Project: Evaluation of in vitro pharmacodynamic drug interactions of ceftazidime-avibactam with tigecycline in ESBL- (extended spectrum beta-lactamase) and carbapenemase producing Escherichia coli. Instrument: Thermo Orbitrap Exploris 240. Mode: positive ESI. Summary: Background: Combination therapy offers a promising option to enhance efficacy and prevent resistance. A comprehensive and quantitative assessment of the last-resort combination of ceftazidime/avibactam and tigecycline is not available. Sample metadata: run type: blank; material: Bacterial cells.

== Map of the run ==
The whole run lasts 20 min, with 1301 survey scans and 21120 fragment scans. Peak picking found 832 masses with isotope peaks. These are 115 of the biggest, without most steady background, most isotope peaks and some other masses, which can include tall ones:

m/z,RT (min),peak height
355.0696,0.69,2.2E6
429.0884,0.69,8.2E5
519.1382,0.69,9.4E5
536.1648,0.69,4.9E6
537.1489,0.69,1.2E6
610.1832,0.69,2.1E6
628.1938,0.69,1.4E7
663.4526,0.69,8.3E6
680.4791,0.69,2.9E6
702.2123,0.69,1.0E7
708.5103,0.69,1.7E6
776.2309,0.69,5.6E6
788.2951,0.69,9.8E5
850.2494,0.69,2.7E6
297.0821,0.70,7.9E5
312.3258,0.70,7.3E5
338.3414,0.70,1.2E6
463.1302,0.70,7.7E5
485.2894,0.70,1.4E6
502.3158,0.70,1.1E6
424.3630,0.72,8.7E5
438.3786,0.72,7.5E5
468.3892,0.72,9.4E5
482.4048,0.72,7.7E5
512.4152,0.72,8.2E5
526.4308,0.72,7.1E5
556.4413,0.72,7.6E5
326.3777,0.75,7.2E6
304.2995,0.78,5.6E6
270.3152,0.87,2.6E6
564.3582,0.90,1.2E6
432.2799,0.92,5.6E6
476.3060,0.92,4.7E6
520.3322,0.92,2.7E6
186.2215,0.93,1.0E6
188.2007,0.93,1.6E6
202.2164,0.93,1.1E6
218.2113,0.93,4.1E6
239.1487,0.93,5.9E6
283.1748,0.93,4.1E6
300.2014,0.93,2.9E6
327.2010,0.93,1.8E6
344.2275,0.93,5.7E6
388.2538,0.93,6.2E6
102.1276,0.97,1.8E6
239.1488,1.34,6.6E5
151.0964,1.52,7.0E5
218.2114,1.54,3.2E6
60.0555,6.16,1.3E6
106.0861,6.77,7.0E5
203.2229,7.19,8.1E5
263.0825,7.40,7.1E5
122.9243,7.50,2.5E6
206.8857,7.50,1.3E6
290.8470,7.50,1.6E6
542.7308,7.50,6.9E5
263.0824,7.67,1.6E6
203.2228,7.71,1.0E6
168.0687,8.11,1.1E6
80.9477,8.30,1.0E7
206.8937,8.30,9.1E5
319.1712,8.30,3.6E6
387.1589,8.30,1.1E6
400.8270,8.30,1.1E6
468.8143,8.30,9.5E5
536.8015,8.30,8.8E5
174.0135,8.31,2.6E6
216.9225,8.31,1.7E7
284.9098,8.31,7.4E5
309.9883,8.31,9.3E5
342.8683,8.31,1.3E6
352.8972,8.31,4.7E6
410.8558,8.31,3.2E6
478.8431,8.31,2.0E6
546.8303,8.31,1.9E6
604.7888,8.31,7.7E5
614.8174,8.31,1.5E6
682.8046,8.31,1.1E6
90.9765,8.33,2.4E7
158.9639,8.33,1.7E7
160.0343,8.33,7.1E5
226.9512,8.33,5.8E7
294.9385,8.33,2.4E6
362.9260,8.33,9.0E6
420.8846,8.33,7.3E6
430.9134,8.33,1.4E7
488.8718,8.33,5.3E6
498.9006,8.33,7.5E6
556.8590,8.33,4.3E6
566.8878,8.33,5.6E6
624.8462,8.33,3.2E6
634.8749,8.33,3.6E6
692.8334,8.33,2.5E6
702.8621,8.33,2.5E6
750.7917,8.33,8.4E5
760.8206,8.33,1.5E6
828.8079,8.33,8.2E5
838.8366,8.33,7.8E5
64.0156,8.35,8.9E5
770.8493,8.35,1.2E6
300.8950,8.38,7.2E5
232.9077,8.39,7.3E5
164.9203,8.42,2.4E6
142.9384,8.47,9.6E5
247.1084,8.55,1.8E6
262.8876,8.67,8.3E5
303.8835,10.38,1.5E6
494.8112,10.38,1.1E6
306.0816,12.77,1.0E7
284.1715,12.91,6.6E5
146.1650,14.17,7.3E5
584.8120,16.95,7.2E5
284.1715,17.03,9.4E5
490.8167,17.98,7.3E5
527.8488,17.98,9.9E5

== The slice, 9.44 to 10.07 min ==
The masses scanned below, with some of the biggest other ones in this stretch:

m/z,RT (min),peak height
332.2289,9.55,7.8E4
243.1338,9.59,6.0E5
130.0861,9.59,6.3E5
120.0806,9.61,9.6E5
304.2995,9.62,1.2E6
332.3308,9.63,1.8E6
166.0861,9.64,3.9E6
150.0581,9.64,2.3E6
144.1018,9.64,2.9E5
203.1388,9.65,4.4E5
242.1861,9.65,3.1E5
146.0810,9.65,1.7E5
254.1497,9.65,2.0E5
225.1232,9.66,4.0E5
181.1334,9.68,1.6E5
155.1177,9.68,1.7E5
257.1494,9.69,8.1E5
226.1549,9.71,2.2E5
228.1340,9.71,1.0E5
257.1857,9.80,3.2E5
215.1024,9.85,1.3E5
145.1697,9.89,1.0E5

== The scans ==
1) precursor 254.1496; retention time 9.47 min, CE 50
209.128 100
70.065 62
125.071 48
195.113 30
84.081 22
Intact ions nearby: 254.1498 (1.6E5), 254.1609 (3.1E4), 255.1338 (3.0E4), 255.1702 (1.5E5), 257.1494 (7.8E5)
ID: Ion formula C12H20N3O3+; adduct and structure open.
Assigned peaks: 70.065 = C4H8N+; 84.081 = C5H10N+; 125.071 = C6H9N2O+; 195.113 = C10H15N2O2+; 209.128 = C11H17N2O2+

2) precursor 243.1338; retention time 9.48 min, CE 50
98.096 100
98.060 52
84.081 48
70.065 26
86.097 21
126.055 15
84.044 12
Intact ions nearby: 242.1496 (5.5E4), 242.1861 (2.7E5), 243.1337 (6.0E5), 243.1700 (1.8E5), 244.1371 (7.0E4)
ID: Ion formula C11H19N2O4+; adduct and structure open.
Assigned peaks: 70.065 = C4H8N+; 84.044 = C4H6NO+; 84.081 = C5H10N+; 86.097 = C5H12N+; 98.060 = C5H8NO+; 98.096 = C6H12N+; 126.055 = C6H8NO2+

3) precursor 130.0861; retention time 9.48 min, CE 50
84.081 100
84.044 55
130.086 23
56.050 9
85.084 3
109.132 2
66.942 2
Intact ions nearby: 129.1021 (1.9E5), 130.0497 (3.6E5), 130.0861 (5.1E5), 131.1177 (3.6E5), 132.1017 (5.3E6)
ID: Ion formula C6H12NO2+; adduct and structure open.
Assigned peaks: 56.050 = C3H6N+; 84.044 = C4H6NO+; 84.081 = C5H10N+; 130.086 = C6H12NO2+ (precursor)

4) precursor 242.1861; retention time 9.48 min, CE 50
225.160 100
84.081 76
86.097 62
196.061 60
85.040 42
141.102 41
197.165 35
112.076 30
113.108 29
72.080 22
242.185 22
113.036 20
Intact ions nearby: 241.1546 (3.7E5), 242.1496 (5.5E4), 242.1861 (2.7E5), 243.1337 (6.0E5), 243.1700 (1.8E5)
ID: Ion formula C12H24N3O2+; adduct and structure open.
Assigned peaks: 72.080 = C4H10N+; 84.081 = C5H10N+; 85.040 = C3H5N2O+; 86.097 = C5H12N+; 112.076 = C6H10NO+; 113.108 = C6H13N2+; 141.102 = C7H13N2O+; 197.165 = C11H21N2O+; 225.160 = C12H21N2O2+; 242.185 = C12H24N3O2+ (precursor)

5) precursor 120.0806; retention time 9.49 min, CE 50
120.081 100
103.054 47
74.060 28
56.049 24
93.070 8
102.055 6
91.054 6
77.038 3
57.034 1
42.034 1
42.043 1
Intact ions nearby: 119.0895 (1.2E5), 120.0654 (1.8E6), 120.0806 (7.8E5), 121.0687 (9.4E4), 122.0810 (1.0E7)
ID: Ion formula C8H10N+; adduct and structure open. May be an in-source fragment.
Assigned peaks: 56.049 = C3H6N+; 77.038 = C6H5+; 91.054 = C7H7+; 93.070 = C7H9+; 103.054 = C8H7+; 120.081 = C8H10N+ (precursor)

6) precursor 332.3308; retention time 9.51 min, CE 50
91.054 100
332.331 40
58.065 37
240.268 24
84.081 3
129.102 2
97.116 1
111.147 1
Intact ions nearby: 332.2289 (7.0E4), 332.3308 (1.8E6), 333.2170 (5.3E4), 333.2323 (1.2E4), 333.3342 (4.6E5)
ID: Ion formula C23H42N+; adduct and structure open.
Assigned peaks: 58.065 = C3H8N+; 91.054 = C7H7+; 240.268 = C16H34N+; 332.331 = C23H42N+ (precursor)

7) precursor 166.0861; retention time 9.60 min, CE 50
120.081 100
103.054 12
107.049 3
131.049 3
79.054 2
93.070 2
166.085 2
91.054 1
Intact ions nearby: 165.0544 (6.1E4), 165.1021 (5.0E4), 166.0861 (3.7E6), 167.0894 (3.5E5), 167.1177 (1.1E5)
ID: Neutral formula C9H11NO2 ([M+H]+); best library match Phenylalanine, SMILES NC(Cc1ccccc1)C(=O)O.
Assigned peaks: 79.054 = C6H7+; 91.054 = C7H7+; 93.070 = C7H9+; 103.054 = C8H7+; 107.049 = C7H7O+; 120.081 = C8H10N+; 131.049 = C9H7O+; 166.085 = C9H12NO2+ (precursor)

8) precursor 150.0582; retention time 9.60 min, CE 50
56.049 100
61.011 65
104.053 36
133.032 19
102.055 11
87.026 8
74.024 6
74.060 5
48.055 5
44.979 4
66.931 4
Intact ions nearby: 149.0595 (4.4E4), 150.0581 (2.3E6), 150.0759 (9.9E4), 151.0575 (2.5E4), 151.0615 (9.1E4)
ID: Putatively Methionine (C5H11NO2S, [M+H]+): CSCCC(N)C(=O)O.
Assigned peaks: 56.049 = C3H6N+; 61.011 = C2H5S+; 74.024 = C2H4NO2+; 74.060 = C3H8NO+; 87.026 = C4H7S+; 102.055 = C4H8NO2+; 104.053 = C4H10NS+; 133.032 = C5H9O2S+

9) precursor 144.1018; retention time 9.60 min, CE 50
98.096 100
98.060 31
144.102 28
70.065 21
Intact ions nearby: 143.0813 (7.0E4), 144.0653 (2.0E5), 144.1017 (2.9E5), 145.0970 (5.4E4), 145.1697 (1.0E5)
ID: Ion formula C7H14NO2+; adduct and structure open.
Assigned peaks: 70.065 = C4H8N+; 98.060 = C5H8NO+; 98.096 = C6H12N+; 144.102 = C7H14NO2+ (precursor)

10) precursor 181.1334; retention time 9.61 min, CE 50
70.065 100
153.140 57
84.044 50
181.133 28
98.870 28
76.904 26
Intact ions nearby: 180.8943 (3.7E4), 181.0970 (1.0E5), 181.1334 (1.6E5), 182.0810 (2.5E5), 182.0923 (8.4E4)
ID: Ion formula C10H17N2O+; adduct and structure open.
Assigned peaks: 70.065 = C4H8N+; 84.044 = C4H6NO+; 181.133 = C10H17N2O+ (precursor)

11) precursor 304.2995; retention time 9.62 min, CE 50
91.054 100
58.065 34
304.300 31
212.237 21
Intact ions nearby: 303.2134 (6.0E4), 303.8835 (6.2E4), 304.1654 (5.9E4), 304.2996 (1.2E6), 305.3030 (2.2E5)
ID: [M]+ of C21H38N: Benzododecinium, CCCCCCCCCCCC[N+](C)(C)Cc1ccccc1, or an isomer much like it.
Assigned peaks: 58.065 = C3H8N+; 91.054 = C7H7+; 212.237 = C14H30N+; 304.300 = C21H38N+ (precursor)

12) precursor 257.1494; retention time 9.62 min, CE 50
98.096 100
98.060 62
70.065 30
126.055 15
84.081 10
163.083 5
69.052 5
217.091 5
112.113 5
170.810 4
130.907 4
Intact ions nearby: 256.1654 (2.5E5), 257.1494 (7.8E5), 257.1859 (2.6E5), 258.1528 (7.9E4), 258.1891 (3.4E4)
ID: Ion formula C12H21N2O4+; adduct and structure open.
Assigned peaks: 70.065 = C4H8N+; 84.081 = C5H10N+; 98.060 = C5H8NO+; 98.096 = C6H12N+; 112.113 = C7H14N+; 126.055 = C6H8NO2+

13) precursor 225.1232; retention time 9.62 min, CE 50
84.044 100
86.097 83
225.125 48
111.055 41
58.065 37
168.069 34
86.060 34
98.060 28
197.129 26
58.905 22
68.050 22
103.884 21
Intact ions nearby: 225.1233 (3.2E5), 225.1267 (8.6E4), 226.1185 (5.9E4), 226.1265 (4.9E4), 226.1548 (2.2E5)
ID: Ion formula C11H17N2O3+; adduct and structure open.
Assigned peaks: 58.065 = C3H8N+; 68.050 = C4H6N+; 84.044 = C4H6NO+; 86.060 = C4H8NO+; 86.097 = C5H12N+; 98.060 = C5H8NO+; 111.055 = C5H7N2O+; 197.129 = C10H17N2O2+; 225.125 = C11H17N2O3+ (precursor)

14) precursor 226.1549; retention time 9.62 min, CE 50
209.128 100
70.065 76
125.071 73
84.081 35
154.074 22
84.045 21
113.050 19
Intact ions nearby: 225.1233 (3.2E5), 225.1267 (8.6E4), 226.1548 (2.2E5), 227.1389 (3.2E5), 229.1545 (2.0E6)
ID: C11H20N3O2+; most likely C11H19N3O2 as [M+H]+. No structure assigned.
Assigned peaks: 70.065 = C4H8N+; 84.045 = C4H6NO+; 84.081 = C5H10N+; 125.071 = C6H9N2O+; 154.074 = C7H10N2O2+•; 209.128 = C11H17N2O2+

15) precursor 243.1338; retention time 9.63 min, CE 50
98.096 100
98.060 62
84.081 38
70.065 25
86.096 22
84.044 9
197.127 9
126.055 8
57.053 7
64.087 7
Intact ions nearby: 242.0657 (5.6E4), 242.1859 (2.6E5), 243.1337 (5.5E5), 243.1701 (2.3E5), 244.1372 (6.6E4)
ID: Ion formula C11H19N2O4+; adduct and structure open.
Assigned peaks: 70.065 = C4H8N+; 84.044 = C4H6NO+; 84.081 = C5H10N+; 86.096 = C5H12N+; 98.060 = C5H8NO+; 98.096 = C6H12N+; 126.055 = C6H8NO2+; 197.127 = C10H17N2O2+

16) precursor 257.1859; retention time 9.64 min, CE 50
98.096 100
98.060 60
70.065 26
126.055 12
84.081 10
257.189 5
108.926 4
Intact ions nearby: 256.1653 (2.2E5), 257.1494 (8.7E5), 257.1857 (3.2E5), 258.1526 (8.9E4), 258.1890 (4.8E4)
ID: Tentative composition C13H25N2O3+. The spectrum may be mixed.
Assigned peaks: 70.065 = C4H8N+; 84.081 = C5H10N+; 98.060 = C5H8NO+; 98.096 = C6H12N+; 126.055 = C6H8NO2+; 257.189 = C13H25N2O3+ (precursor)

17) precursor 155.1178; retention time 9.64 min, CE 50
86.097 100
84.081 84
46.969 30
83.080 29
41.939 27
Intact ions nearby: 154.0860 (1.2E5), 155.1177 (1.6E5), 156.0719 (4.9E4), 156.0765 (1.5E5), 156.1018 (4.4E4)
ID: Ion formula C8H15N2O+; adduct and structure open.
Assigned peaks: 84.081 = C5H10N+; 86.097 = C5H12N+

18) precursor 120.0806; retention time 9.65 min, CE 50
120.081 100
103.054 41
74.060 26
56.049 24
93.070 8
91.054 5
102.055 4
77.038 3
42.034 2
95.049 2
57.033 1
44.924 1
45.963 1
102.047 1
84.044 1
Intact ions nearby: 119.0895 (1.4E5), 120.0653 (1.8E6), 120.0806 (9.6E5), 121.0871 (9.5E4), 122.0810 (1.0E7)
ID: Ion formula C8H10N+; adduct and structure open. May be an in-source fragment.
Assigned peaks: 42.034 = C2H4N+; 56.049 = C3H6N+; 77.038 = C6H5+; 91.054 = C7H7+; 93.070 = C7H9+; 103.054 = C8H7+; 120.081 = C8H10N+ (precursor)

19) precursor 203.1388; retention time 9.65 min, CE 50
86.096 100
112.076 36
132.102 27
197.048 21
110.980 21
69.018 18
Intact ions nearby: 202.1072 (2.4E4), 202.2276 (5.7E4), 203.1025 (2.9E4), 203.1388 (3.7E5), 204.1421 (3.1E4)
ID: Ion formula C9H19N2O3+; adduct and structure open.
Assigned peaks: 86.096 = C5H12N+; 112.076 = C6H10NO+; 132.102 = C6H14NO2+
Ranked candidates for C9H18N2O3 [M+H]+: 0.23 Ala-Ile, CCC(C)C(NC(=O)C(C)N)C(=O)O; 0.07 Ala-Leu, CC(C)CC(NC(=O)C(C)N)C(=O)O; 0.70 something else

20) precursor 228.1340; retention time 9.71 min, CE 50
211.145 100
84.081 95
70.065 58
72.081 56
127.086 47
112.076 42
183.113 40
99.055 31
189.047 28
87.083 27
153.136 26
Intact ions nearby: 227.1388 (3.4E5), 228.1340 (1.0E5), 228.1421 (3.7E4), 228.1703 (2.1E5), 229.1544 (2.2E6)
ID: Ion formula C10H18N3O3+; adduct and structure open. This ion alone may not settle the call. The spectrum may be mixed.
Assigned peaks: 70.065 = C4H8N+; 72.081 = C4H10N+; 84.081 = C5H10N+; 99.055 = C4H7N2O+; 112.076 = C6H10NO+; 127.086 = C6H11N2O+; 183.113 = C9H15N2O2+

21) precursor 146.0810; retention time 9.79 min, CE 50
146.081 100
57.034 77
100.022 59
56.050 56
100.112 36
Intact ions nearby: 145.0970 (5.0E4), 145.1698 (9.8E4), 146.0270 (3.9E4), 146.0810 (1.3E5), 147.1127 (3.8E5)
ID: Ion formula C6H12NO3+; adduct and structure open.
Assigned peaks: 56.050 = C3H6N+; 57.034 = C3H5O+; 146.081 = C6H12NO3+ (precursor)

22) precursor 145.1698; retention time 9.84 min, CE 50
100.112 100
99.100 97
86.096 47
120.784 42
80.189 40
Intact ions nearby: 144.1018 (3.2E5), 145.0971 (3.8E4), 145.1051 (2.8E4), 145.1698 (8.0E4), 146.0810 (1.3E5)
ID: C8H21N2+; most likely C8H20N2 as [M+H]+. No structure assigned. Some main peaks are unassigned, so the spectrum may be mixed.

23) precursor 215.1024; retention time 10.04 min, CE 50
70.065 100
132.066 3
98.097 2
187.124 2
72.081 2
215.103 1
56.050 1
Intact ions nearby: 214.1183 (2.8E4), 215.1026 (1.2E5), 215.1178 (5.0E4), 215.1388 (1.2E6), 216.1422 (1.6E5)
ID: Ion formula C9H15N2O4+; adduct and structure open.
Assigned peaks: 70.065 = C4H8N+; 215.103 = C9H15N2O4+ (precursor)

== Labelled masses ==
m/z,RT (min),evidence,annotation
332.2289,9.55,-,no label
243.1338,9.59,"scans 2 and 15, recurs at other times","C11H19N2O4+ (perhaps background, or a peak's tail)"
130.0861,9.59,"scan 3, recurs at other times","C6H12NO2+ (perhaps background, or a peak's tail)"
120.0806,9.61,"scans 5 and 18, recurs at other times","C8H10N+ (perhaps background, or a peak's tail)"
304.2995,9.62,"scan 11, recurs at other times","Benzododecinium or an isomer, C21H38N [M]+, usually a lab contaminant (perhaps background, or a peak's tail)"
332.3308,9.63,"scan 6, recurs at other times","C23H42N+ (perhaps background, or a peak's tail)"
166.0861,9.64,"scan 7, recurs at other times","putatively Phenylalanine, C9H11NO2 [M+H]+ (perhaps background, or a peak's tail)"
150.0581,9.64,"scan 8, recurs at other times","putatively Methionine, C5H11NO2S [M+H]+ (perhaps background, or a peak's tail)"
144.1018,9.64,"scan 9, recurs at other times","C7H14NO2+ (perhaps background, or a peak's tail)"
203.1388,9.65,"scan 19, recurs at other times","C9H19N2O3+ (perhaps background, or a peak's tail)"
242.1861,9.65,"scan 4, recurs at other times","C12H24N3O2+ (perhaps background, or a peak's tail)"
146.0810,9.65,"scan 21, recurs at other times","C6H12NO3+ (perhaps background, or a peak's tail)"
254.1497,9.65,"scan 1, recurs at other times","C12H20N3O3+ (perhaps background, or a peak's tail)"
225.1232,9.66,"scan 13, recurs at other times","C11H17N2O3+ (perhaps background, or a peak's tail)"
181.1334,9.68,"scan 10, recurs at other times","C10H17N2O+ (perhaps background, or a peak's tail)"
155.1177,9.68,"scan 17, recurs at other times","C8H15N2O+ (perhaps background, or a peak's tail)"
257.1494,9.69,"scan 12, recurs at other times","C12H21N2O4+ (perhaps background, or a peak's tail)"
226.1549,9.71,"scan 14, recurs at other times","probably C11H19N3O2 [M+H]+ (perhaps background, or a peak's tail)"
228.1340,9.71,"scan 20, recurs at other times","probably C10H18N3O3+ (the spectrum may be mixed) (perhaps background, or a peak's tail)"
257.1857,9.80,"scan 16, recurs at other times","tentatively C13H25N2O3+ (the spectrum may be mixed) (perhaps background, or a peak's tail)"
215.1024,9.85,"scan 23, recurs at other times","C9H15N2O4+ (perhaps background, or a peak's tail)"
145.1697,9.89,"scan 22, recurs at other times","probably C8H20N2 [M+H]+ (the spectrum may be mixed) (perhaps background, or a peak's tail)"